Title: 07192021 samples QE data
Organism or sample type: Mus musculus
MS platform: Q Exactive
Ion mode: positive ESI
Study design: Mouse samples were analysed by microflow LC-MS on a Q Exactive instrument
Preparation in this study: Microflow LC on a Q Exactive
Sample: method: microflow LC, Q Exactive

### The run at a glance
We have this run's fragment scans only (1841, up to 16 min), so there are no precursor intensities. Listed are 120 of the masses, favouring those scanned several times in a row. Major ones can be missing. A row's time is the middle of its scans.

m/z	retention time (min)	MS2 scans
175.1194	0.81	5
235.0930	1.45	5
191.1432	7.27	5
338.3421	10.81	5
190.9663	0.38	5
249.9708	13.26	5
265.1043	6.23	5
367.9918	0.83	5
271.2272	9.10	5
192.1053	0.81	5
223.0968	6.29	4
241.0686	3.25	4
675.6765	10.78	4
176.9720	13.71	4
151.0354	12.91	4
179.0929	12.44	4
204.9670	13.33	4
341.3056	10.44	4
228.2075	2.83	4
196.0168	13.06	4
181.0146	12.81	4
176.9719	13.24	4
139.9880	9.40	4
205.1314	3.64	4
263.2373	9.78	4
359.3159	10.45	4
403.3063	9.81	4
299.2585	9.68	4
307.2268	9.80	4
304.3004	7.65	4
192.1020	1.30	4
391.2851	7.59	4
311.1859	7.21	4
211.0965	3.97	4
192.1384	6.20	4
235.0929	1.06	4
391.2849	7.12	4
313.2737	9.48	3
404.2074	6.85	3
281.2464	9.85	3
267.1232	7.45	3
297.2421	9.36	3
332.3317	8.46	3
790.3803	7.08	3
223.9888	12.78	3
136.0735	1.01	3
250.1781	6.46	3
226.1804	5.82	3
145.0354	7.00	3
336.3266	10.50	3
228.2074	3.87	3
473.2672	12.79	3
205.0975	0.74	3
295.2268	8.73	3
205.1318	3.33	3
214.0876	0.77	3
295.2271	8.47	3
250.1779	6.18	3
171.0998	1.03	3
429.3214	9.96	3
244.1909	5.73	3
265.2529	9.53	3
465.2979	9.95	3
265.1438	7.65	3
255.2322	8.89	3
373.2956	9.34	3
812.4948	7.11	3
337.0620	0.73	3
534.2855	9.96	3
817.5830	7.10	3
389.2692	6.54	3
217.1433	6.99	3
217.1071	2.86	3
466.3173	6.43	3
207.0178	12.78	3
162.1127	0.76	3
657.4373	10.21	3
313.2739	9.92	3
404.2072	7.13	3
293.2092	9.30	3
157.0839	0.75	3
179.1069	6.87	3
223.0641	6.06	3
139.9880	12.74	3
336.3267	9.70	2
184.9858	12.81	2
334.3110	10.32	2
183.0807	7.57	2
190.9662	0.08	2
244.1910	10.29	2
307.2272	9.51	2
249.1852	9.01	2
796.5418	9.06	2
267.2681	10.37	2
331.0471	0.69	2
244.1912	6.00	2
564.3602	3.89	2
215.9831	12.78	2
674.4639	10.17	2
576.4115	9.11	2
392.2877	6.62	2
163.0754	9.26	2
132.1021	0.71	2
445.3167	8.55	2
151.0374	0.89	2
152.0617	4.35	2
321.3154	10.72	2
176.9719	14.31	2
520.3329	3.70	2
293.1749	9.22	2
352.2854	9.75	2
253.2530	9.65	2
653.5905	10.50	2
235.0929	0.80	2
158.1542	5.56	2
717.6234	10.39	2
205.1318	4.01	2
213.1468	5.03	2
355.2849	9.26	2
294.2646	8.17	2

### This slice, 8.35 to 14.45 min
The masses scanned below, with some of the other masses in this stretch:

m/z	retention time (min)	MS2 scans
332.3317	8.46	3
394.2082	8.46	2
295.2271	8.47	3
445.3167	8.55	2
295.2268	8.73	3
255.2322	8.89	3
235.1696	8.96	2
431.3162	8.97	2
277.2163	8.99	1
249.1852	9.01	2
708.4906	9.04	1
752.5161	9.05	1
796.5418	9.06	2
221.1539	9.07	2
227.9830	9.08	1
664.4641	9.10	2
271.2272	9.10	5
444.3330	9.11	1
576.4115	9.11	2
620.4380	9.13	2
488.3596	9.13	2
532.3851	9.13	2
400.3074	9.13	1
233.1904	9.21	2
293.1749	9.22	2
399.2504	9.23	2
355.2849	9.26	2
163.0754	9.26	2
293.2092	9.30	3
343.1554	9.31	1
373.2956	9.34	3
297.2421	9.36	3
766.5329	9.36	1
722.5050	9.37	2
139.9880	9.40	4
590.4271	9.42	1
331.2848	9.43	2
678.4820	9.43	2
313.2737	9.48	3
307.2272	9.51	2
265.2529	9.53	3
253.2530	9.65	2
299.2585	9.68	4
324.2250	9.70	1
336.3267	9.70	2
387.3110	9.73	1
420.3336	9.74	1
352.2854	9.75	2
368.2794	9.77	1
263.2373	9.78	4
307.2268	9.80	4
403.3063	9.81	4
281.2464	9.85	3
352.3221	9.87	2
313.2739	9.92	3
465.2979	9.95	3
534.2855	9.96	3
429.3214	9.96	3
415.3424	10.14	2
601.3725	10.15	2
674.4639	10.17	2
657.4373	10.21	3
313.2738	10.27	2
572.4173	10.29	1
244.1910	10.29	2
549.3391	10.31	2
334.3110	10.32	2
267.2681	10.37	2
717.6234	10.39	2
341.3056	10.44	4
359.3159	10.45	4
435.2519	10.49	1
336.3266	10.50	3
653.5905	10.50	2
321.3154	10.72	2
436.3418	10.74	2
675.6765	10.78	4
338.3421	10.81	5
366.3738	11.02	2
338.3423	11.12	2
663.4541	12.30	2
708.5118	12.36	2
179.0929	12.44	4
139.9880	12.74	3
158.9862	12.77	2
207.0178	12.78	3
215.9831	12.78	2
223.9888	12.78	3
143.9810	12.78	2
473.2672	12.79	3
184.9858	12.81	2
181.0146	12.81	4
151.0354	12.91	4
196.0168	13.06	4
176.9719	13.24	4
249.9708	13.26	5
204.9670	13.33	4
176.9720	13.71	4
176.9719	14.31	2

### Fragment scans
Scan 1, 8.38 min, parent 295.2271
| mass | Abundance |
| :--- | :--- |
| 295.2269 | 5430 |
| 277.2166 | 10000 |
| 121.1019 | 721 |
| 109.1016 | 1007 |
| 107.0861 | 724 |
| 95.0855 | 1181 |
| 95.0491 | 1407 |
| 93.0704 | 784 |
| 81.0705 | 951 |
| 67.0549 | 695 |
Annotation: The ion is C18H31O3+.
Peak assignments: 67.0549 = C5H7+; 81.0705 = C6H9+; 93.0704 = C7H9+; 95.0491 = C6H7O+; 95.0855 = C7H11+; 107.0861 = C8H11+; 109.1016 = C8H13+; 121.1019 = C9H13+; 277.2166 = C18H29O2+ (H2O lost); 295.2269 = precursor
Possible structures for C18H30O3 [M+H]+ (probability): 13-(3-oxocyclopenten-1-yl)tridecanoic acid, O=C(O)CCCCCCCCCCCCC1=CC(=O)CC1, p=0.36; 16-(oxiren-2-yl)hexadec-15-enoic acid, O=C(O)CCCCCCCCCCCCCC=CC1=CO1, p=0.04; something else, p=0.60

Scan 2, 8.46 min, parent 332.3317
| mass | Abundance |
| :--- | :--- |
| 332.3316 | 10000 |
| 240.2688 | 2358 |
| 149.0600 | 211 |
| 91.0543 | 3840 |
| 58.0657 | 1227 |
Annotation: [M]+ of C23H42N: Benzyl-dimethyl-tetradecylammonium, CCCCCCCCCCCCCC[N+](C)(C)Cc1ccccc1, or an isomer much like it. Class: Benzene and substituted derivatives.
Peak assignments: 58.0657 = C3H8N+; 91.0543 = C7H7+; 240.2688 = C16H34N+ (C7H8 lost); 332.3316 = precursor

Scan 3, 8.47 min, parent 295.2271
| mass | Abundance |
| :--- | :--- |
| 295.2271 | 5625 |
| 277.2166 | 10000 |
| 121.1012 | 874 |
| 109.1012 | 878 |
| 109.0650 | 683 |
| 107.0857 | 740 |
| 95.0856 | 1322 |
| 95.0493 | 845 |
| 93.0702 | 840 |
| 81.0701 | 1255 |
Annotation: The ion is C18H31O3+.
Peak assignments: 81.0701 = C6H9+; 93.0702 = C7H9+; 95.0493 = C6H7O+; 95.0856 = C7H11+; 107.0857 = C8H11+; 109.0650 = C7H9O+; 109.1012 = C8H13+; 121.1012 = C9H13+; 277.2166 = C18H29O2+ (H2O lost); 295.2271 = precursor

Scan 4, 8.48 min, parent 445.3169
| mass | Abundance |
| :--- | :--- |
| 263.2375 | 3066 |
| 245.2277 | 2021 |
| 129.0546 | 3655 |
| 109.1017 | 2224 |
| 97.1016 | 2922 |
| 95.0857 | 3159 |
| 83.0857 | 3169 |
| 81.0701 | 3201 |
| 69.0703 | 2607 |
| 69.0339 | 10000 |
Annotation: The ion is C24H45O7+.
Peak assignments: 69.0339 = C4H5O+; 69.0703 = C5H9+; 81.0701 = C6H9+; 83.0857 = C6H11+; 95.0857 = C7H11+; 97.1016 = C7H13+; 109.1017 = C8H13+; 129.0546 = C6H9O3+; 263.2375 = C18H31O+

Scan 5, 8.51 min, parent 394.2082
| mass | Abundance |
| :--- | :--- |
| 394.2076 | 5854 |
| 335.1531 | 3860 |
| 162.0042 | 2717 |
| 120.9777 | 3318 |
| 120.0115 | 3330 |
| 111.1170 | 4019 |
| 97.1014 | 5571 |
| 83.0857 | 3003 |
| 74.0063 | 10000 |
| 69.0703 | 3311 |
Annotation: Ion C18H36NO4S2+, likely [M+H]+ of C18H35NO4S2; structure open. Class: Carboxylic acids and derivatives.
Peak assignments: 69.0703 = C5H9+; 74.0063 = C2H4NS+; 83.0857 = C6H11+; 97.1014 = C7H13+; 111.1170 = C8H15+; 120.0115 = C3H6NO2S+; 120.9777 = C3H5OS2+; 162.0042 = C5H8NOS2+; 394.2076 = precursor
Possible structures for C18H35NO4S2 [M+H]+ (probability): CCCCCCCCCCCCOC(=O)CCSSCC(N)C(=O)O (in silico), p=0.20; something else, p=0.80

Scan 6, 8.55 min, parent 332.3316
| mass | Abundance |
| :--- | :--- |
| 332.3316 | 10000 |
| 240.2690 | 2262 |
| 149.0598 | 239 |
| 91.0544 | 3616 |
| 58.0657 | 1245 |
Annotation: The ion is C23H42N+. Class: Benzene and substituted derivatives.
Peak assignments: 58.0657 = C3H8N+; 91.0544 = C7H7+; 240.2690 = C16H34N+ (C7H8 lost); 332.3316 = precursor

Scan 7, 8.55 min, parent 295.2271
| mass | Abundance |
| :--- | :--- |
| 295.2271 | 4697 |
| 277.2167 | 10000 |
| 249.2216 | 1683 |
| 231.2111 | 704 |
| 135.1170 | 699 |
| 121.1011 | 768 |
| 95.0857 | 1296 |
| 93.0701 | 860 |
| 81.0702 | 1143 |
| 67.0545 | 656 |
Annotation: The ion is C18H31O3+.
Peak assignments: 67.0545 = C5H7+; 81.0702 = C6H9+; 93.0701 = C7H9+; 95.0857 = C7H11+; 121.1011 = C9H13+; 135.1170 = C10H15+; 231.2111 = C17H27+ (CH2O2 + H2O lost); 249.2216 = C17H29O+ (CH2O2 lost); 277.2167 = C18H29O2+ (H2O lost); 295.2271 = precursor

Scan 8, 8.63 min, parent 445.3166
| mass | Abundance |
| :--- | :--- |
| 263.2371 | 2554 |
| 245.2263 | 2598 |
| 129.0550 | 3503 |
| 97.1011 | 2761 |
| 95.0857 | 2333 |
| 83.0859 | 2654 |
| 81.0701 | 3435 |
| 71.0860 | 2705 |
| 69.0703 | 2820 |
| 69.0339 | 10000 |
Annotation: The ion is C24H45O7+.
Peak assignments: 69.0339 = C4H5O+; 69.0703 = C5H9+; 71.0860 = C5H11+; 81.0701 = C6H9+; 83.0859 = C6H11+; 95.0857 = C7H11+; 97.1011 = C7H13+; 129.0550 = C6H9O3+; 263.2371 = C18H31O+

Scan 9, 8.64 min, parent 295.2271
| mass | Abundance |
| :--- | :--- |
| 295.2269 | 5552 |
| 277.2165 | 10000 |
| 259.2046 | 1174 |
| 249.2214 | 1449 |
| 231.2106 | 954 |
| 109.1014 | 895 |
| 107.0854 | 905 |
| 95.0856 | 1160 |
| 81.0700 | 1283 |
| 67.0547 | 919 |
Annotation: Ion C18H31O3+, likely [M+H]+ of C18H30O3; structure open.
Peak assignments: 67.0547 = C5H7+; 81.0700 = C6H9+; 95.0856 = C7H11+; 107.0854 = C8H11+; 109.1014 = C8H13+; 231.2106 = C17H27+ (CH2O2 + H2O lost); 249.2214 = C17H29O+ (CH2O2 lost); 277.2165 = C18H29O2+ (H2O lost); 295.2269 = precursor
Possible structures for C18H30O3 [M+H]+ (probability): 13-(3-oxocyclopenten-1-yl)tridecanoic acid, O=C(O)CCCCCCCCCCCCC1=CC(=O)CC1, p=0.08; CCCCCC1=C(CCCCCCCC(=O)O)CCC1=O (in silico), p=0.04; 8-((1R,5S)-2-oxo-5-pentylcyclopent-3-en-1-yl)octanoic acid, CCCCCC1C=CC(=O)C1CCCCCCCC(=O)O, p=0.04; something else, p=0.84

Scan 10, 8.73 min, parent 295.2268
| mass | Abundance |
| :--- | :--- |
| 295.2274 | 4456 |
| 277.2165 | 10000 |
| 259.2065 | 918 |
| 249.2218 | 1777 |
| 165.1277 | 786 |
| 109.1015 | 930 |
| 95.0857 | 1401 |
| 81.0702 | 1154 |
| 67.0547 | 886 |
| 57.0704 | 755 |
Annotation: Ion C18H31O3+, likely [M+H]+ of C18H30O3; structure open.
Peak assignments: 57.0704 = C4H9+; 67.0547 = C5H7+; 81.0702 = C6H9+; 95.0857 = C7H11+; 109.1015 = C8H13+; 165.1277 = C11H17O+; 249.2218 = C17H29O+ (CH2O2 lost); 259.2065 = C18H27O+ (2 H2O lost); 277.2165 = C18H29O2+ (H2O lost); 295.2274 = precursor
Possible structures for C18H30O3 [M+H]+ (probability): 13-(3-oxocyclopenten-1-yl)tridecanoic acid, O=C(O)CCCCCCCCCCCCC1=CC(=O)CC1, p=0.08; CCCCCC1=C(CCCCCCCC(=O)O)CCC1=O (in silico), p=0.04; 8-((1R,5S)-2-oxo-5-pentylcyclopent-3-en-1-yl)octanoic acid, CCCCCC1C=CC(=O)C1CCCCCCCC(=O)O, p=0.04; something else, p=0.84

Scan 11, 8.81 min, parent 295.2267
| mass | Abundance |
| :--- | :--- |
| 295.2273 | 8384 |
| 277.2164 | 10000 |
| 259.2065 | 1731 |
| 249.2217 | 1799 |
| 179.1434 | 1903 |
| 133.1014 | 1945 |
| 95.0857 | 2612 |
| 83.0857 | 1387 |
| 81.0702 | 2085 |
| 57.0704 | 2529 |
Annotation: The ion is C18H31O3+.
Peak assignments: 57.0704 = C4H9+; 81.0702 = C6H9+; 83.0857 = C6H11+; 95.0857 = C7H11+; 133.1014 = C10H13+; 179.1434 = C12H19O+; 249.2217 = C17H29O+ (CH2O2 lost); 259.2065 = C18H27O+ (2 H2O lost); 277.2164 = C18H29O2+ (H2O lost); 295.2273 = precursor

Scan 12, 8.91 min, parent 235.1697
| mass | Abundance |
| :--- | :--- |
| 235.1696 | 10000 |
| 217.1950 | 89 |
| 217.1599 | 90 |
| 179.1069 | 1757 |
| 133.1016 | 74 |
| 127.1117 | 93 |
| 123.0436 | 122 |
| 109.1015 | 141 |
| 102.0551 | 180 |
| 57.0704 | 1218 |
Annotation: The ion is C15H23O2+.
Peak assignments: 57.0704 = C4H9+; 109.1015 = C8H13+; 123.0436 = C7H7O2+; 127.1117 = C8H15O+; 133.1016 = C10H13+; 179.1069 = C11H15O2+ (C4H8 lost); 217.1599 = C15H21O+ (H2O lost); 235.1696 = precursor

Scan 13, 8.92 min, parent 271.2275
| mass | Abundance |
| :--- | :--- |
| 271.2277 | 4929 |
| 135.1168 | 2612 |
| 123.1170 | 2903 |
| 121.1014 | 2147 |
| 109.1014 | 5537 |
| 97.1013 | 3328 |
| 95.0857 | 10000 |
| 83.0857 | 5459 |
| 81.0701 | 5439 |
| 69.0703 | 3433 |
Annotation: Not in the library, but it fragments like FA 18:2;O offset by -26.0157 = -C2H2. Likely C16H30O3, observed as [M+H]+. Most simply C2H2 fewer, position undetermined. The link is tentative.
Peak assignments: 69.0703 = C5H9+; 81.0701 = C6H9+; 83.0857 = C6H11+; 95.0857 = C7H11+; 97.1013 = C7H13+; 109.1014 = C8H13+; 121.1014 = C9H13+; 123.1170 = C9H15+; 135.1168 = C10H15+; 271.2277 = precursor

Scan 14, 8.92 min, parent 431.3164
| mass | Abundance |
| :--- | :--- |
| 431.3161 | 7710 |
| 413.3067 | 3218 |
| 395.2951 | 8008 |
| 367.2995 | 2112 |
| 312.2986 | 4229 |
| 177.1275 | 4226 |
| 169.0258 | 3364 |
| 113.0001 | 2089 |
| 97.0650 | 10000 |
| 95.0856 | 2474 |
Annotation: [M+H]+ of C27H42O4: CC(CCCC(C)C1CCC2C3C(O)CC4=CC(=O)CCC4(C)C3CCC12C)C(=O)O.
Peak assignments: 95.0856 = C7H11+; 97.0650 = C6H9O+; 177.1275 = C12H17O+; 367.2995 = C26H39O+ (CH2O2 + H2O lost); 395.2951 = C27H39O2+ (2 H2O lost); 413.3067 = C27H41O3+ (H2O lost); 431.3161 = precursor
Possible structures for C27H42O4 [M+H]+ (probability): CC(CCCC(C)C1CCC2C3C(O)CC4=CC(=O)CCC4(C)C3CCC12C)C(=O)O, p=0.93; something else, p=0.07

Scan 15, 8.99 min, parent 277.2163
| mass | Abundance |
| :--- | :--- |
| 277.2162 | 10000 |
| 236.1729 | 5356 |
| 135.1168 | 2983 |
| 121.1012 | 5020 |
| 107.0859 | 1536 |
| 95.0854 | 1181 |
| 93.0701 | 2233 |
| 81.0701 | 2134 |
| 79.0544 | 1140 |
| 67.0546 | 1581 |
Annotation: The ion is C18H29O2+.
Peak assignments: 67.0546 = C5H7+; 79.0544 = C6H7+; 81.0701 = C6H9+; 93.0701 = C7H9+; 95.0854 = C7H11+; 107.0859 = C8H11+; 121.1012 = C9H13+; 135.1168 = C10H15+; 277.2162 = precursor

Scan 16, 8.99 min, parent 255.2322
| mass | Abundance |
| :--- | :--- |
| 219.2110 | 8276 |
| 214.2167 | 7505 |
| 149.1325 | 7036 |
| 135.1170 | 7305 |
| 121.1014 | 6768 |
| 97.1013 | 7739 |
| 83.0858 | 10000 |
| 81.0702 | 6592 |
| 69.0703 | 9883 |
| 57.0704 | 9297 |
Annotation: The ion is C16H31O2+. Class: Fatty Acyls.
Peak assignments: 57.0704 = C4H9+; 69.0703 = C5H9+; 81.0702 = C6H9+; 83.0858 = C6H11+; 97.1013 = C7H13+; 121.1014 = C9H13+; 135.1170 = C10H15+; 219.2110 = C16H27+ (2 H2O lost)

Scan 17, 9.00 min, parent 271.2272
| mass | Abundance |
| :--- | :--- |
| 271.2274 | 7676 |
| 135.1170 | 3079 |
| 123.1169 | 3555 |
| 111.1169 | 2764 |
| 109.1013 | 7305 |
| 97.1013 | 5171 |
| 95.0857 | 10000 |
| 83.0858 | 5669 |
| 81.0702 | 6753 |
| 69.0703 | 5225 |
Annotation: Level 3: related to FA 18:2;O, with -C2H2 (-26.0157 Da). Formula C16H30O3, [M+H]+. Reads as C2H2 fewer. Treat the relationship as a lead only.
Peak assignments: 69.0703 = C5H9+; 81.0702 = C6H9+; 83.0858 = C6H11+; 95.0857 = C7H11+; 97.1013 = C7H13+; 109.1013 = C8H13+; 111.1169 = C8H15+; 123.1169 = C9H15+; 135.1170 = C10H15+; 271.2274 = precursor

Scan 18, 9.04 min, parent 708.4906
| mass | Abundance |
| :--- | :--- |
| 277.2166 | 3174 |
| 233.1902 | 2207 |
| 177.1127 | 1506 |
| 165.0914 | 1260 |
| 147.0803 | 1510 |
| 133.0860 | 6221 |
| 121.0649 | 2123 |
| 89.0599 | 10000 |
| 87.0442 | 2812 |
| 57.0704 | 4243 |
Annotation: [M+NH4]+ of C36H66O12, probably Octoxynol-11, CC(C)(C)CC(C)(C)c1ccc(OCCOCCOCCOCCOCCOCCOCCOCCOCCOCCOCCO)cc1. Class: Benzene and substituted derivatives.
Peak assignments: 57.0704 = C4H9+; 87.0442 = C4H7O2+; 89.0599 = C4H9O2+; 121.0649 = C8H9O+; 133.0860 = C6H13O3+; 147.0803 = C10H11O+; 165.0914 = C10H13O2+; 177.1127 = C8H17O4+; 233.1902 = C16H25O+; 277.2166 = C18H29O2+
Possible structures for C36H66O12 [M+NH4]+ (probability): Octoxynol-11, CC(C)(C)CC(C)(C)c1ccc(OCCOCCOCCOCCOCCOCCOCCOCCOCCOCCOCCO)cc1, p=0.75; CCCCCCCCc1ccc(OCCOCCOCCOCCOCCOCCOCCOCCOCCOCCOCCO)cc1, p=0.03; something else, p=0.22

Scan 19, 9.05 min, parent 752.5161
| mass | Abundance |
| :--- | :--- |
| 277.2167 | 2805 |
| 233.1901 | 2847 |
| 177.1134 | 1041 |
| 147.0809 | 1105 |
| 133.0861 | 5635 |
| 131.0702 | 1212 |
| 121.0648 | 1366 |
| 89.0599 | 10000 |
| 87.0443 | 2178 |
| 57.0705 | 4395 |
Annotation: [M+NH4]+ of C38H70O13, probably CC(C)(C)CC(C)(C)c1ccc(OCCOCCOCCOCCOCCOCCOCCOCCOCCOCCOCCOCCO)cc1. Class: Benzene and substituted derivatives.
Peak assignments: 57.0705 = C4H9+; 87.0443 = C4H7O2+; 89.0599 = C4H9O2+; 121.0648 = C8H9O+; 131.0702 = C6H11O3+; 133.0861 = C6H13O3+; 147.0809 = C10H11O+; 177.1134 = C8H17O4+; 233.1901 = C16H25O+; 277.2167 = C18H29O2+
Possible structures for C38H70O13 [M+NH4]+ (probability): CC(C)(C)CC(C)(C)c1ccc(OCCOCCOCCOCCOCCOCCOCCOCCOCCOCCOCCOCCO)cc1, p=0.75; CCCCCCCCc1ccc(OCCOCCOCCOCCOCCOCCOCCOCCOCCOCCOCCOCCO)cc1, p=0.04; something else, p=0.21

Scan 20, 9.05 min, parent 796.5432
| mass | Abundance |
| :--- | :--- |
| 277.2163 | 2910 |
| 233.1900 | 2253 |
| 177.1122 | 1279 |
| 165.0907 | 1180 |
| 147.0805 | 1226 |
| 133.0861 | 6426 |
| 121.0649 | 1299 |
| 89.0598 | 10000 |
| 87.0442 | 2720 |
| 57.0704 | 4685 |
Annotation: Ion C40H78NO14+, likely [M+NH4]+ of C40H74O14; structure open. Class: Benzene and substituted derivatives.
Peak assignments: 57.0704 = C4H9+; 87.0442 = C4H7O2+; 89.0598 = C4H9O2+; 121.0649 = C8H9O+; 133.0861 = C6H13O3+; 147.0805 = C10H11O+; 165.0907 = C10H13O2+; 177.1122 = C8H17O4+; 233.1900 = C16H25O+; 277.2163 = C18H29O2+
Possible structures for C40H74O14 [M+NH4]+ (probability): Triton X-100.13, CC(C)(C)CC(C)(C)c1ccc(OCCOCCOCCOCCOCCOCCOCCOCCOCCOCCOCCOCCOCCO)cc1, p=0.48; CCCCCCCCc1ccc(OCCOCCOCCOCCOCCOCCOCCOCCOCCOCCOCCOCCOCCO)cc1, p=0.15; something else, p=0.37

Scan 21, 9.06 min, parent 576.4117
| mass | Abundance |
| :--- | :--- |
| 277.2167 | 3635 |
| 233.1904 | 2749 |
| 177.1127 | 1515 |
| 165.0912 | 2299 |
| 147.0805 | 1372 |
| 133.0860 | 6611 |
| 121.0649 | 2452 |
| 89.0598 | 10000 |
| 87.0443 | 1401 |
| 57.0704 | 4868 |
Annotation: Tentatively Anapoe-X-114, CC(C)(C)CC(C)(C)c1ccc(OCCOCCOCCOCCOCCOCCOCCOCCO)cc1 (C30H54O9, [M+NH4]+).
Peak assignments: 57.0704 = C4H9+; 87.0443 = C4H7O2+; 89.0598 = C4H9O2+; 121.0649 = C8H9O+; 133.0860 = C6H13O3+; 147.0805 = C10H11O+; 165.0912 = C10H13O2+; 177.1127 = C8H17O4+; 233.1904 = C16H25O+; 277.2167 = C18H29O2+
Possible structures for C30H54O9 [M+NH4]+ (probability): Anapoe-X-114, CC(C)(C)CC(C)(C)c1ccc(OCCOCCOCCOCCOCCOCCOCCOCCO)cc1, p=0.54; CCCCCCCCc1ccc(OCCOCCOCCOCCOCCOCCOCCOCCO)cc1, p=0.11; something else, p=0.35

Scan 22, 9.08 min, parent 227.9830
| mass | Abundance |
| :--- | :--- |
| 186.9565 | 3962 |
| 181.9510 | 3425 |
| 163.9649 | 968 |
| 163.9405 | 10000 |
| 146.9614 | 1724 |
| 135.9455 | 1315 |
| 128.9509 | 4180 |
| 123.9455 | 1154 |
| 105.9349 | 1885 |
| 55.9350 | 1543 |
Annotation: Likely inorganic or metal-containing ion.

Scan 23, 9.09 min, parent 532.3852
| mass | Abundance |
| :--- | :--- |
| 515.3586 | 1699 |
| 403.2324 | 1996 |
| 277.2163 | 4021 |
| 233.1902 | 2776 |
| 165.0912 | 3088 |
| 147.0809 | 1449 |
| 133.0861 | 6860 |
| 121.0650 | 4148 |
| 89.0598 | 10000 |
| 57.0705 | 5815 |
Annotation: [M+NH4]+ of C28H50O8, probably CC(C)(C)CC(C)(C)c1ccc(OCCOCCOCCOCCOCCOCCOCCO)cc1. Class: Benzene and substituted derivatives.
Peak assignments: 57.0705 = C4H9+; 121.0650 = C8H9O+; 147.0809 = C10H11O+; 165.0912 = C10H13O2+; 233.1902 = C16H25O+; 277.2163 = C18H29O2+; 403.2324 = C20H35O8+; 515.3586 = C28H51O8+ (NH3 lost)
Possible structures for C28H50O8 [M+NH4]+ (probability): CC(C)(C)CC(C)(C)c1ccc(OCCOCCOCCOCCOCCOCCOCCO)cc1, p=0.77; something else, p=0.23

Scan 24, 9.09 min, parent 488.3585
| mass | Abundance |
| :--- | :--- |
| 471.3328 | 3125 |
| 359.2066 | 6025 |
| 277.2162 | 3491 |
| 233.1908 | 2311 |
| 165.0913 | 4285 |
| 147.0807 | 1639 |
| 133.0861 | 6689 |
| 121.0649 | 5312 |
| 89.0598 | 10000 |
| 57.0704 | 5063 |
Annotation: [M+NH4]+ of C26H46O7, probably CC(C)(C)CC(C)(C)c1ccc(OCCOCCOCCOCCOCCOCCO)cc1. Class: Benzene and substituted derivatives.
Peak assignments: 57.0704 = C4H9+; 121.0649 = C8H9O+; 147.0807 = C10H11O+; 165.0913 = C10H13O2+; 233.1908 = C16H25O+; 359.2066 = C18H31O7+; 471.3328 = C26H47O7+ (NH3 lost)
Possible structures for C26H46O7 [M+NH4]+ (probability): CC(C)(C)CC(C)(C)c1ccc(OCCOCCOCCOCCOCCOCCO)cc1, p=0.78; something else, p=0.22

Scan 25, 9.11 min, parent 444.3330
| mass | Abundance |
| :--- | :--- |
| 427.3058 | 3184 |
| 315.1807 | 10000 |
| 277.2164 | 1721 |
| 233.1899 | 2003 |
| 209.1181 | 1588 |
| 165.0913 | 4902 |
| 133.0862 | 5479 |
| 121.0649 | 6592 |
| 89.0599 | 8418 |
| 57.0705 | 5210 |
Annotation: [M+NH4]+ of C24H42O6, probably CC(C)(C)CC(C)(C)c1ccc(OCCOCCOCCOCCOCCO)cc1.
Peak assignments: 57.0705 = C4H9+; 121.0649 = C8H9O+; 165.0913 = C10H13O2+; 209.1181 = C12H17O3+; 233.1899 = C16H25O+; 315.1807 = C16H27O6+; 427.3058 = C24H43O6+ (NH3 lost)
Possible structures for C24H42O6 [M+NH4]+ (probability): CC(C)(C)CC(C)(C)c1ccc(OCCOCCOCCOCCOCCO)cc1, p=0.77; something else, p=0.23

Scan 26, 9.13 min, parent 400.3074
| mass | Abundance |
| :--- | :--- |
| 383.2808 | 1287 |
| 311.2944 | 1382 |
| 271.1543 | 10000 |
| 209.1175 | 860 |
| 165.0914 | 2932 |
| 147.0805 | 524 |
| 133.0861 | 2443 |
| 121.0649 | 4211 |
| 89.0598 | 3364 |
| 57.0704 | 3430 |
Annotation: [M+NH4]+ of C22H38O5, probably Triton X-45(n=4), CC(C)(C)CC(C)(C)c1ccc(OCCOCCOCCOCCO)cc1. Class: Benzene and substituted derivatives.
Peak assignments: 57.0704 = C4H9+; 121.0649 = C8H9O+; 147.0805 = C10H11O+; 165.0914 = C10H13O2+; 209.1175 = C12H17O3+; 271.1543 = C14H23O5+; 311.2944 = C20H39O2+ (C2H3NO3 lost); 383.2808 = C22H39O5+ (NH3 lost)
Possible structures for C22H38O5 [M+NH4]+ (probability): Triton X-45(n=4), CC(C)(C)CC(C)(C)c1ccc(OCCOCCOCCOCCO)cc1, p=0.80; something else, p=0.20

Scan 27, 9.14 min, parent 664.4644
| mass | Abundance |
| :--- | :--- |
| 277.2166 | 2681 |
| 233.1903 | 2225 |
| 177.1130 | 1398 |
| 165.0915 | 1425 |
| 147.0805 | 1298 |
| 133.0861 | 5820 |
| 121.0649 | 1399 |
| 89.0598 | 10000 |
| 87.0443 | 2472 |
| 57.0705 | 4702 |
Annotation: Ion C34H66NO11+, likely [M+NH4]+ of C34H62O11; structure open.
Peak assignments: 57.0705 = C4H9+; 87.0443 = C4H7O2+; 89.0598 = C4H9O2+; 121.0649 = C8H9O+; 133.0861 = C6H13O3+; 147.0805 = C10H11O+; 165.0915 = C10H13O2+; 177.1130 = C8H17O4+; 233.1903 = C16H25O+; 277.2166 = C18H29O2+
Possible structures for C34H62O11 [M+NH4]+ (probability): Oxtoxynol-10, CC(C)(C)CC(C)(C)c1ccc(OCCOCCOCCOCCOCCOCCOCCOCCOCCOCCO)cc1, p=0.48; CCCCCCCCc1ccc(OCCOCCOCCOCCOCCOCCOCCOCCOCCOCCO)cc1, p=0.10; something else, p=0.42

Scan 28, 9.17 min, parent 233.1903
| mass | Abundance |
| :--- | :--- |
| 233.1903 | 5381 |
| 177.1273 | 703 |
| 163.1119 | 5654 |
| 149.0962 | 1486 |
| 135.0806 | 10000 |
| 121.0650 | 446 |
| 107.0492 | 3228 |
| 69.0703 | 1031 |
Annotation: The ion is C16H25O+. Possibly formed in the source.
Peak assignments: 69.0703 = C5H9+; 107.0492 = C7H7O+; 121.0650 = C8H9O+; 135.0806 = C9H11O+ (C7H14 lost); 149.0962 = C10H13O+ (C6H12 lost); 163.1119 = C11H15O+ (C5H10 lost); 177.1273 = C12H17O+ (C4H8 lost); 233.1903 = precursor

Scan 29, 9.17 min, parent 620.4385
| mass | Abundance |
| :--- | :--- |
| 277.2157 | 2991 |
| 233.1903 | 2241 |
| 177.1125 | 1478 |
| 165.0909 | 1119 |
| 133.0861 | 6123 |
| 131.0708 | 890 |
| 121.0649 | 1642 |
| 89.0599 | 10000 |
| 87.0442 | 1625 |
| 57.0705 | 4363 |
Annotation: Level 3: related to the [M+NH4]+ ion of Nonoxynol-9, CCCCCCCCCc1ccc(OCCOCCOCCOCCOCCOCCOCCOCCOCCO)cc1, with -CH2 (-14.0157 Da). Formula C32H58O10, [M+NH4]+. Suggests one CH2 fewer (demethylated form or lower homolog). The scaffold is a hypothesis.
Peak assignments: 57.0705 = C4H9+; 87.0442 = C4H7O2+; 89.0599 = C4H9O2+; 121.0649 = C8H9O+; 131.0708 = C6H11O3+; 133.0861 = C6H13O3+; 165.0909 = C10H13O2+; 177.1125 = C8H17O4+; 233.1903 = C16H25O+; 277.2157 = C18H29O2+

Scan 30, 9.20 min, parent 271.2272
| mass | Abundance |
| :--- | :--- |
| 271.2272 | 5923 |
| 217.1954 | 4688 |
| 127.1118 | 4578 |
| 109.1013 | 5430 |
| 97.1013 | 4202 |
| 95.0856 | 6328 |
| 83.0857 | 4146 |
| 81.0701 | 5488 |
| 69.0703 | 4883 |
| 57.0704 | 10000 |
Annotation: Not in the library, but it fragments like FA 16:1 offset by +15.9949 = +O. Likely C16H30O3, observed as [M+H]+. Suggests an extra oxygen (hydroxylated or oxidized form). Treat the relationship as a lead only.
Peak assignments: 57.0704 = C4H9+; 69.0703 = C5H9+; 81.0701 = C6H9+; 83.0857 = C6H11+; 95.0856 = C7H11+; 97.1013 = C7H13+; 109.1013 = C8H13+; 127.1118 = C8H15O+; 271.2272 = precursor

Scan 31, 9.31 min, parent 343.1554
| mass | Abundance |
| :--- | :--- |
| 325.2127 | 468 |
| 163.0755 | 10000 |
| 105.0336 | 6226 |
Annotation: Tentatively Di(propylene glycol) dibenzoate, CC(COCC(C)OC(=O)c1ccccc1)OC(=O)c1ccccc1 (C20H22O5, [M+H]+). Class: Benzene and substituted derivatives.
Peak assignments: 105.0336 = C7H5O+; 163.0755 = C10H11O2+
Possible structures for C20H22O5 [M+H]+ (probability): Di(propylene glycol) dibenzoate, CC(COCC(C)OC(=O)c1ccccc1)OC(=O)c1ccccc1, p=0.68; 2-(2-benzoyloxypropoxy)propyl benzoate, CC(COC(=O)c1ccccc1)OCC(C)OC(=O)c1ccccc1, p=0.09; 3-(3-benzoyloxypropoxy)propyl benzoate, O=C(OCCCOCCCOC(=O)c1ccccc1)c1ccccc1, p=0.08; 2-(1-benzoyloxypropan-2-yloxy)propyl benzoate, CC(COC(=O)c1ccccc1)OC(C)COC(=O)c1ccccc1, p=0.08; something else, p=0.07

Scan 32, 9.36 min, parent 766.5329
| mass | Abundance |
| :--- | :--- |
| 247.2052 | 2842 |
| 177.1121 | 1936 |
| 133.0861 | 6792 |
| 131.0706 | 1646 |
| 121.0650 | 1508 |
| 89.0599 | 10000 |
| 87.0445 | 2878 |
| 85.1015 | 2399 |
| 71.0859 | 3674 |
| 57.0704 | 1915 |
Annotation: [M+NH4]+ of C39H72O13; a weak lead is CCCCCCCCCc1ccc(OCCOCCOCCOCCOCCOCCOCCOCCOCCOCCOCCOCCO)cc1 or something close to it. Class: Phenol ethers.
Peak assignments: 57.0704 = C4H9+; 71.0859 = C5H11+; 85.1015 = C6H13+; 87.0445 = C4H7O2+; 89.0599 = C4H9O2+; 121.0650 = C8H9O+; 131.0706 = C6H11O3+; 133.0861 = C6H13O3+; 177.1121 = C8H17O4+; 247.2052 = C17H27O+
Possible structures for C39H72O13 [M+NH4]+ (probability): CCCCCCCCCc1ccc(OCCOCCOCCOCCOCCOCCOCCOCCOCCOCCOCCOCCO)cc1, p=0.34; CCCCCCC(C)(C)c1ccc(OCCOCCOCCOCCOCCOCCOCCOCCOCCOCCOCCOCCO)cc1, p=0.10; CCC(C)CCC(CC)c1ccc(OCCOCCOCCOCCOCCOCCOCCOCCOCCOCCOCCOCCO)cc1, p=0.06; CCCCC(CCCC)c1ccc(OCCOCCOCCOCCOCCOCCOCCOCCOCCOCCOCCOCCO)cc1, p=0.03; something else, p=0.47

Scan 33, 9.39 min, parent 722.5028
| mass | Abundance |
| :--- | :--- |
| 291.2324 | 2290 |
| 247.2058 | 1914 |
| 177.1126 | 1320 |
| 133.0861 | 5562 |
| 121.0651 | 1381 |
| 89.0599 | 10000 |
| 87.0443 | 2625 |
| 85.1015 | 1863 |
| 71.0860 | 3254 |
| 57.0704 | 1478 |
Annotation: [M+NH4]+ of C37H68O12; a weak lead is CCCCCCCCCc1ccc(OCCOCCOCCOCCOCCOCCOCCOCCOCCOCCOCCO)cc1 or something close to it. Class: Phenol ethers.
Peak assignments: 57.0704 = C4H9+; 71.0860 = C5H11+; 85.1015 = C6H13+; 87.0443 = C4H7O2+; 89.0599 = C4H9O2+; 121.0651 = C8H9O+; 133.0861 = C6H13O3+; 177.1126 = C8H17O4+; 247.2058 = C17H27O+; 291.2324 = C19H31O2+
Possible structures for C37H68O12 [M+NH4]+ (probability): CCCCCCCCCc1ccc(OCCOCCOCCOCCOCCOCCOCCOCCOCCOCCOCCO)cc1, p=0.37; CCCCCCC(C)(C)c1ccc(OCCOCCOCCOCCOCCOCCOCCOCCOCCOCCOCCO)cc1, p=0.11; CCC(C)CCC(CC)c1ccc(OCCOCCOCCOCCOCCOCCOCCOCCOCCOCCOCCO)cc1, p=0.06; something else, p=0.46

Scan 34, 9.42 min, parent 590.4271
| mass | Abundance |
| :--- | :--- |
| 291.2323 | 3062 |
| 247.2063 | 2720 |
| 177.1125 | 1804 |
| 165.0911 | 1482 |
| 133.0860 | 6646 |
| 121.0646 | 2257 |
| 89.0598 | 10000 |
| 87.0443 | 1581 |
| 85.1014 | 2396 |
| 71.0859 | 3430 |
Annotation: [M+NH4]+ of C31H56O9; a weak lead is CCCCCCCCCc1ccc(OCCOCCOCCOCCOCCOCCOCCOCCO)cc1 or something close to it. Class: Phenol ethers.
Peak assignments: 71.0859 = C5H11+; 85.1014 = C6H13+; 87.0443 = C4H7O2+; 121.0646 = C8H9O+; 165.0911 = C10H13O2+; 247.2063 = C17H27O+; 291.2323 = C19H31O2+
Possible structures for C31H56O9 [M+NH4]+ (probability): CCCCCCCCCc1ccc(OCCOCCOCCOCCOCCOCCOCCOCCO)cc1, p=0.30; CCCCCCC(C)(C)c1ccc(OCCOCCOCCOCCOCCOCCOCCOCCO)cc1, p=0.20; something else, p=0.50

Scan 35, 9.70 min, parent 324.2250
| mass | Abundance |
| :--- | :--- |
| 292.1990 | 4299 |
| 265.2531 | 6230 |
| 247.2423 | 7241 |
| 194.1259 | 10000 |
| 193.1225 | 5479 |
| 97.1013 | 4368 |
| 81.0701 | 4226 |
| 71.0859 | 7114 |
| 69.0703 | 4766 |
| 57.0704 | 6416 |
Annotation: Neutral losses: CH4O to 292.1990. By mass alone: 97.1013 C7H13+, 81.0701 C6H9+, 71.0859 C5H11+, 69.0703 C5H9+, 57.0704 C4H9+. No confident formula. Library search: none.

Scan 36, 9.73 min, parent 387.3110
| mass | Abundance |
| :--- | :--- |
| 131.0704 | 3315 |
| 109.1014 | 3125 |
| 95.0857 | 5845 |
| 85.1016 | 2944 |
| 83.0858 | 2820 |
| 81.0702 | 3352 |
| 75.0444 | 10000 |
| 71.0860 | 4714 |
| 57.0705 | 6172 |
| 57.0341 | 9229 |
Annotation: Ion C22H43O5+, likely [M+H]+ of C22H42O5; structure open. Class: Glycerolipids.
Peak assignments: 57.0341 = C3H5O+; 57.0705 = C4H9+; 71.0860 = C5H11+; 75.0444 = C3H7O2+; 81.0702 = C6H9+; 83.0858 = C6H11+; 85.1016 = C6H13+; 95.0857 = C7H11+; 109.1014 = C8H13+; 131.0704 = C6H11O3+

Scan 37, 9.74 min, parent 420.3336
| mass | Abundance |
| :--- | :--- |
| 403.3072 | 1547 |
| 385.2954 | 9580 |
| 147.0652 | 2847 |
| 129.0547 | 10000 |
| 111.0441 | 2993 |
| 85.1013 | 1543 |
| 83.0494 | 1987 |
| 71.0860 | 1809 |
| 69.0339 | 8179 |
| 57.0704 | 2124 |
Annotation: [M+NH4]+ of C22H42O6; a weak lead is Span 40, CCCCCCCCCCCCCCCC(=O)OCC(O)C1OCC(O)C1O or something close to it. Class: Fatty Acyls.
Peak assignments: 57.0704 = C4H9+; 69.0339 = C4H5O+; 71.0860 = C5H11+; 83.0494 = C5H7O+; 85.1013 = C6H13+; 111.0441 = C6H7O2+; 129.0547 = C6H9O3+; 147.0652 = C6H11O4+; 385.2954 = C22H41O5+ (H2O + NH3 lost); 403.3072 = C22H43O6+ (NH3 lost)

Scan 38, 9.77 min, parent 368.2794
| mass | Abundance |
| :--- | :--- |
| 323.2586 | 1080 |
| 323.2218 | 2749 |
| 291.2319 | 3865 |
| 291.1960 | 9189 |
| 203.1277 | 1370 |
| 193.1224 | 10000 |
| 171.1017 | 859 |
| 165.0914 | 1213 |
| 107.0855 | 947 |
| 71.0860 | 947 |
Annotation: Ion formula probably C21H38NO4+.
Peak assignments: 71.0860 = C5H11+; 107.0855 = C8H11+; 165.0914 = C10H13O2+; 171.1017 = C9H15O3+; 193.1224 = C12H17O2+; 203.1277 = C10H19O4+; 291.1960 = C18H27O3+; 291.2319 = C19H31O2+ (C2H7NO2 lost); 323.2218 = C19H31O4+ (C2H7N lost); 323.2586 = C20H35O3+ (CH3NO lost)

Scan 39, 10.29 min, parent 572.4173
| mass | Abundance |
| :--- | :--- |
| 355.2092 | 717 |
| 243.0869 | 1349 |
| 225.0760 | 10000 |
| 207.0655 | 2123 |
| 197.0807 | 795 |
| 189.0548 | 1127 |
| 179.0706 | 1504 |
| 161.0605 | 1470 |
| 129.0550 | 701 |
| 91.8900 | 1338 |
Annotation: By mass alone: 129.0550 C6H9O3+. No confident formula. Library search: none.

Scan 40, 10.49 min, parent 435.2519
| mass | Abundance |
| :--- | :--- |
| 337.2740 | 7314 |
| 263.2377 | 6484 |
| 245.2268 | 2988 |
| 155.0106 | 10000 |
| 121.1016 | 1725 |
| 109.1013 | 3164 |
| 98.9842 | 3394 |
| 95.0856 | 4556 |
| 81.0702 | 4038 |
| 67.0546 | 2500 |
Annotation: A weak lead: LPA 18:2, C21H39O7P, [M+H]+.
Peak assignments: 67.0546 = C5H7+; 81.0702 = C6H9+; 95.0856 = C7H11+; 98.9842 = H4O4P+; 109.1013 = C8H13+; 121.1016 = C9H13+; 155.0106 = C3H8O5P+; 245.2268 = C18H29+; 263.2377 = C18H31O+; 337.2740 = C21H37O3+ (H3PO4 lost)

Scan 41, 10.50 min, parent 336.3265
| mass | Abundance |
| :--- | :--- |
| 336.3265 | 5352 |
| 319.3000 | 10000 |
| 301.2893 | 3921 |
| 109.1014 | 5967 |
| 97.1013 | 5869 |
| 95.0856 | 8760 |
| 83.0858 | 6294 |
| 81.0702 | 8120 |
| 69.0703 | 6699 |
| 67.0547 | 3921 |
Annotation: A weak lead: FA 22:2 amide, C22H41NO, [M+H]+.
Peak assignments: 67.0547 = C5H7+; 69.0703 = C5H9+; 81.0702 = C6H9+; 83.0858 = C6H11+; 95.0856 = C7H11+; 97.1013 = C7H13+; 109.1014 = C8H13+; 301.2893 = C22H37+ (H2O + NH3 lost); 319.3000 = C22H39O+ (NH3 lost); 336.3265 = precursor

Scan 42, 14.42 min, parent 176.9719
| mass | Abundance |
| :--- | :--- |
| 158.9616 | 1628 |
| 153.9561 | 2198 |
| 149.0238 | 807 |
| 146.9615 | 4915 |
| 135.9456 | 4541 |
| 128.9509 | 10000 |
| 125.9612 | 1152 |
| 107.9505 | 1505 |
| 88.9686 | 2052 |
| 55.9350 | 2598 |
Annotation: Likely inorganic or metal-containing ion.

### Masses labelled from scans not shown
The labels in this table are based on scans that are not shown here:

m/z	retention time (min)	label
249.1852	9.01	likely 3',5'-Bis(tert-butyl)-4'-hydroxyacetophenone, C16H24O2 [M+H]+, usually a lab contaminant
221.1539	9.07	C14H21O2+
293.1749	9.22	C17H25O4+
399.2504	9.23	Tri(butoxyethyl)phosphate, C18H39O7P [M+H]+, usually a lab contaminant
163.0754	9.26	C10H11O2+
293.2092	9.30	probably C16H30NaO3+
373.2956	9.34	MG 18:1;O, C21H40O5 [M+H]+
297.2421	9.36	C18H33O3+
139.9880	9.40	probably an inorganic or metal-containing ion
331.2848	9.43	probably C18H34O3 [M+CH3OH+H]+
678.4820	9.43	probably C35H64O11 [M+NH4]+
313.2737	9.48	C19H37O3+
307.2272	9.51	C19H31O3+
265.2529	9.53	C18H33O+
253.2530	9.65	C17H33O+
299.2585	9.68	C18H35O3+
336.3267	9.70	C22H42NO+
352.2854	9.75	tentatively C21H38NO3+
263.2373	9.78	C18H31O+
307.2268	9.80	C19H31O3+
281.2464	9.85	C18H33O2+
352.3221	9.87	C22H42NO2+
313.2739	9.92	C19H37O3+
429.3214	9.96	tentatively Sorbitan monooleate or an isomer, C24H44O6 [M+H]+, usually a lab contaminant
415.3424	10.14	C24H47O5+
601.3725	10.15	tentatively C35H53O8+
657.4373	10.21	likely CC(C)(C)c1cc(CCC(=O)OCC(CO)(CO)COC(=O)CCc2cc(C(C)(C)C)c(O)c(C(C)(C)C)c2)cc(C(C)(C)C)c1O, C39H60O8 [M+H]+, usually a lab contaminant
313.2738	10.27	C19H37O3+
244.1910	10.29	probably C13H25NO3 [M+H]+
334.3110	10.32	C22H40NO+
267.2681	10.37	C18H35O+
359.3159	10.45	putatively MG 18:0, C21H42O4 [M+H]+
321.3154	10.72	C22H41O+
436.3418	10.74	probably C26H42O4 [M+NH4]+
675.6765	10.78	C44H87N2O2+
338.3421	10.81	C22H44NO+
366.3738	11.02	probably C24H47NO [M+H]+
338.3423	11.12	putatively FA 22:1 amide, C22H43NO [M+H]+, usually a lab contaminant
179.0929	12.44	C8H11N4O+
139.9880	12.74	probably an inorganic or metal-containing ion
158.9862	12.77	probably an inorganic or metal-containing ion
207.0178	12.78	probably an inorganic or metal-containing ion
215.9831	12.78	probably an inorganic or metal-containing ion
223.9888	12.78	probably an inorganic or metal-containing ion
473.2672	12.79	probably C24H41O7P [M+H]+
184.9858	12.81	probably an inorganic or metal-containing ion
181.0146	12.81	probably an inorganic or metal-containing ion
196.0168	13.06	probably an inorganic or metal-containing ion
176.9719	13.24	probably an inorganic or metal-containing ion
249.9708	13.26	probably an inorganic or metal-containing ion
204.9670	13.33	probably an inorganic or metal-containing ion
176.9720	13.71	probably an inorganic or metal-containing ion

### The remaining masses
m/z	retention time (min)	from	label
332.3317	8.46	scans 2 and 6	Benzyl-dimethyl-tetradecylammonium or an isomer, C23H42N [M]+, usually a lab contaminant
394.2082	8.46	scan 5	probably C18H35NO4S2 [M+H]+
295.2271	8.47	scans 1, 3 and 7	C18H31O3+
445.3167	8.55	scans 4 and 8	C24H45O7+
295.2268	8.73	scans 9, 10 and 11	probably C18H30O3 [M+H]+
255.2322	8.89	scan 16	C16H31O2+
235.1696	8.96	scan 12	C15H23O2+
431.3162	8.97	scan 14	CC(CCCC(C)C1CCC2C3C(O)CC4=CC(=O)CCC4(C)C3CCC12C)C(=O)O, C27H42O4 [M+H]+
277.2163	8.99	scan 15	C18H29O2+
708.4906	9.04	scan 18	likely Octoxynol-11, C36H66O12 [M+NH4]+, usually a lab contaminant
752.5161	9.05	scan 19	likely CC(C)(C)CC(C)(C)c1ccc(OCCOCCOCCOCCOCCOCCOCCOCCOCCOCCOCCOCCO)cc1, C38H70O13 [M+NH4]+, usually a lab contaminant
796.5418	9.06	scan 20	probably C40H74O14 [M+NH4]+, in a PEG-type series, so probably a contaminant
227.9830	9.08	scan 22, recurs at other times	probably an inorganic or metal-containing ion (perhaps background, or a peak's tail)
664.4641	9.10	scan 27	probably C34H62O11 [M+NH4]+, in a PEG-type series, so probably a contaminant
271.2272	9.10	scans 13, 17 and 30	probably C16H30O3 [M+H]+
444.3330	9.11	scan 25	likely CC(C)(C)CC(C)(C)c1ccc(OCCOCCOCCOCCOCCO)cc1, C24H42O6 [M+NH4]+, usually a lab contaminant
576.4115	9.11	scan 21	tentatively Anapoe-X-114, C30H54O9 [M+NH4]+, usually a lab contaminant
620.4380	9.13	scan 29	probably C32H58O10 [M+NH4]+, in a PEG-type series, so probably a contaminant
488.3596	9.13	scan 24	likely CC(C)(C)CC(C)(C)c1ccc(OCCOCCOCCOCCOCCOCCO)cc1, C26H46O7 [M+NH4]+, usually a lab contaminant
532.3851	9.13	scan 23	likely CC(C)(C)CC(C)(C)c1ccc(OCCOCCOCCOCCOCCOCCOCCO)cc1, C28H50O8 [M+NH4]+, usually a lab contaminant
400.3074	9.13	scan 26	likely Triton X-45(n=4), C22H38O5 [M+NH4]+, usually a lab contaminant
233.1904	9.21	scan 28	C16H25O+
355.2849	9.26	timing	probably [M+H-H2O]+ of the molecule that gives 373.2956 (MG 18:1;O)
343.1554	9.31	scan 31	tentatively Di(propylene glycol) dibenzoate, C20H22O5 [M+H]+, usually a lab contaminant
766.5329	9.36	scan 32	tentatively CCCCCCCCCc1ccc(OCCOCCOCCOCCOCCOCCOCCOCCOCCOCCOCCOCCO)cc1 or an isomer, C39H72O13 [M+NH4]+, usually a lab contaminant
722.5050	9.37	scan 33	tentatively CCCCCCCCCc1ccc(OCCOCCOCCOCCOCCOCCOCCOCCOCCOCCOCCO)cc1 or an isomer, C37H68O12 [M+NH4]+, usually a lab contaminant
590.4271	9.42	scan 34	tentatively CCCCCCCCCc1ccc(OCCOCCOCCOCCOCCOCCOCCOCCO)cc1 or an isomer, C31H56O9 [M+NH4]+, usually a lab contaminant
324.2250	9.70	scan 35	unknown
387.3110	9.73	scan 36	probably C22H42O5 [M+H]+
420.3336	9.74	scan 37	tentatively Span 40 or an isomer, C22H42O6 [M+NH4]+, usually a lab contaminant
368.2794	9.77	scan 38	tentatively C21H38NO4+
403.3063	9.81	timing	probably [M+H]+ of the molecule that gives 420.3336 (tentatively Span 40 or an isomer), usually a lab contaminant
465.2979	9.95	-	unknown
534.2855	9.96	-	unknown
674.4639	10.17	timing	probably [M+NH4]+ of the molecule that gives 657.4373 (C39H60O8), usually a lab contaminant
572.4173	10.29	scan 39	unknown
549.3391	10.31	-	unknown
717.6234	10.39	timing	probably [2M+H]+ of the molecule that gives 359.3159 (putatively MG 18:0)
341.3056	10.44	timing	probably [M+H-H2O]+ of the molecule that gives 359.3159 (putatively MG 18:0)
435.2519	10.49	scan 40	tentatively LPA 18:2, C21H39O7P [M+H]+
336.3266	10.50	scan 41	tentatively FA 22:2 amide, C22H41NO [M+H]+, usually a lab contaminant
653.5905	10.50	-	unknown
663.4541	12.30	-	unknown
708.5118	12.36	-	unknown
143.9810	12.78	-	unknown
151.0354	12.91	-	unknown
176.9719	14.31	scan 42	probably an inorganic or metal-containing ion

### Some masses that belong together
- At 9.34 min, 2 masses probably come from one molecule, MG 18:1;O (C21H40O5): 373.2956 [M+H]+ and 355.2849 [M+H-H2O]+.
- At 9.74 min, 2 masses probably come from one molecule, tentatively Span 40 or an isomer (C22H42O6), usually a lab contaminant: 420.3336 [M+NH4]+ and 403.3063 [M+H]+.
- At 10.21 min, 2 masses probably come from one molecule, likely CC(C)(C)c1cc(CCC(=O)OCC(CO)(CO)COC(=O)CCc2cc(C(C)(C)C)c(O)c(C(C)(C)C)c2)cc(C(C)(C)C)c1O (C39H60O8), usually a lab contaminant: 657.4373 [M+H]+ and 674.4639 [M+NH4]+.
- At 10.45 min, 3 masses probably come from one molecule, putatively MG 18:0 (C21H42O4): 359.3159 [M+H]+, 341.3056 [M+H-H2O]+ and 717.6234 [2M+H]+.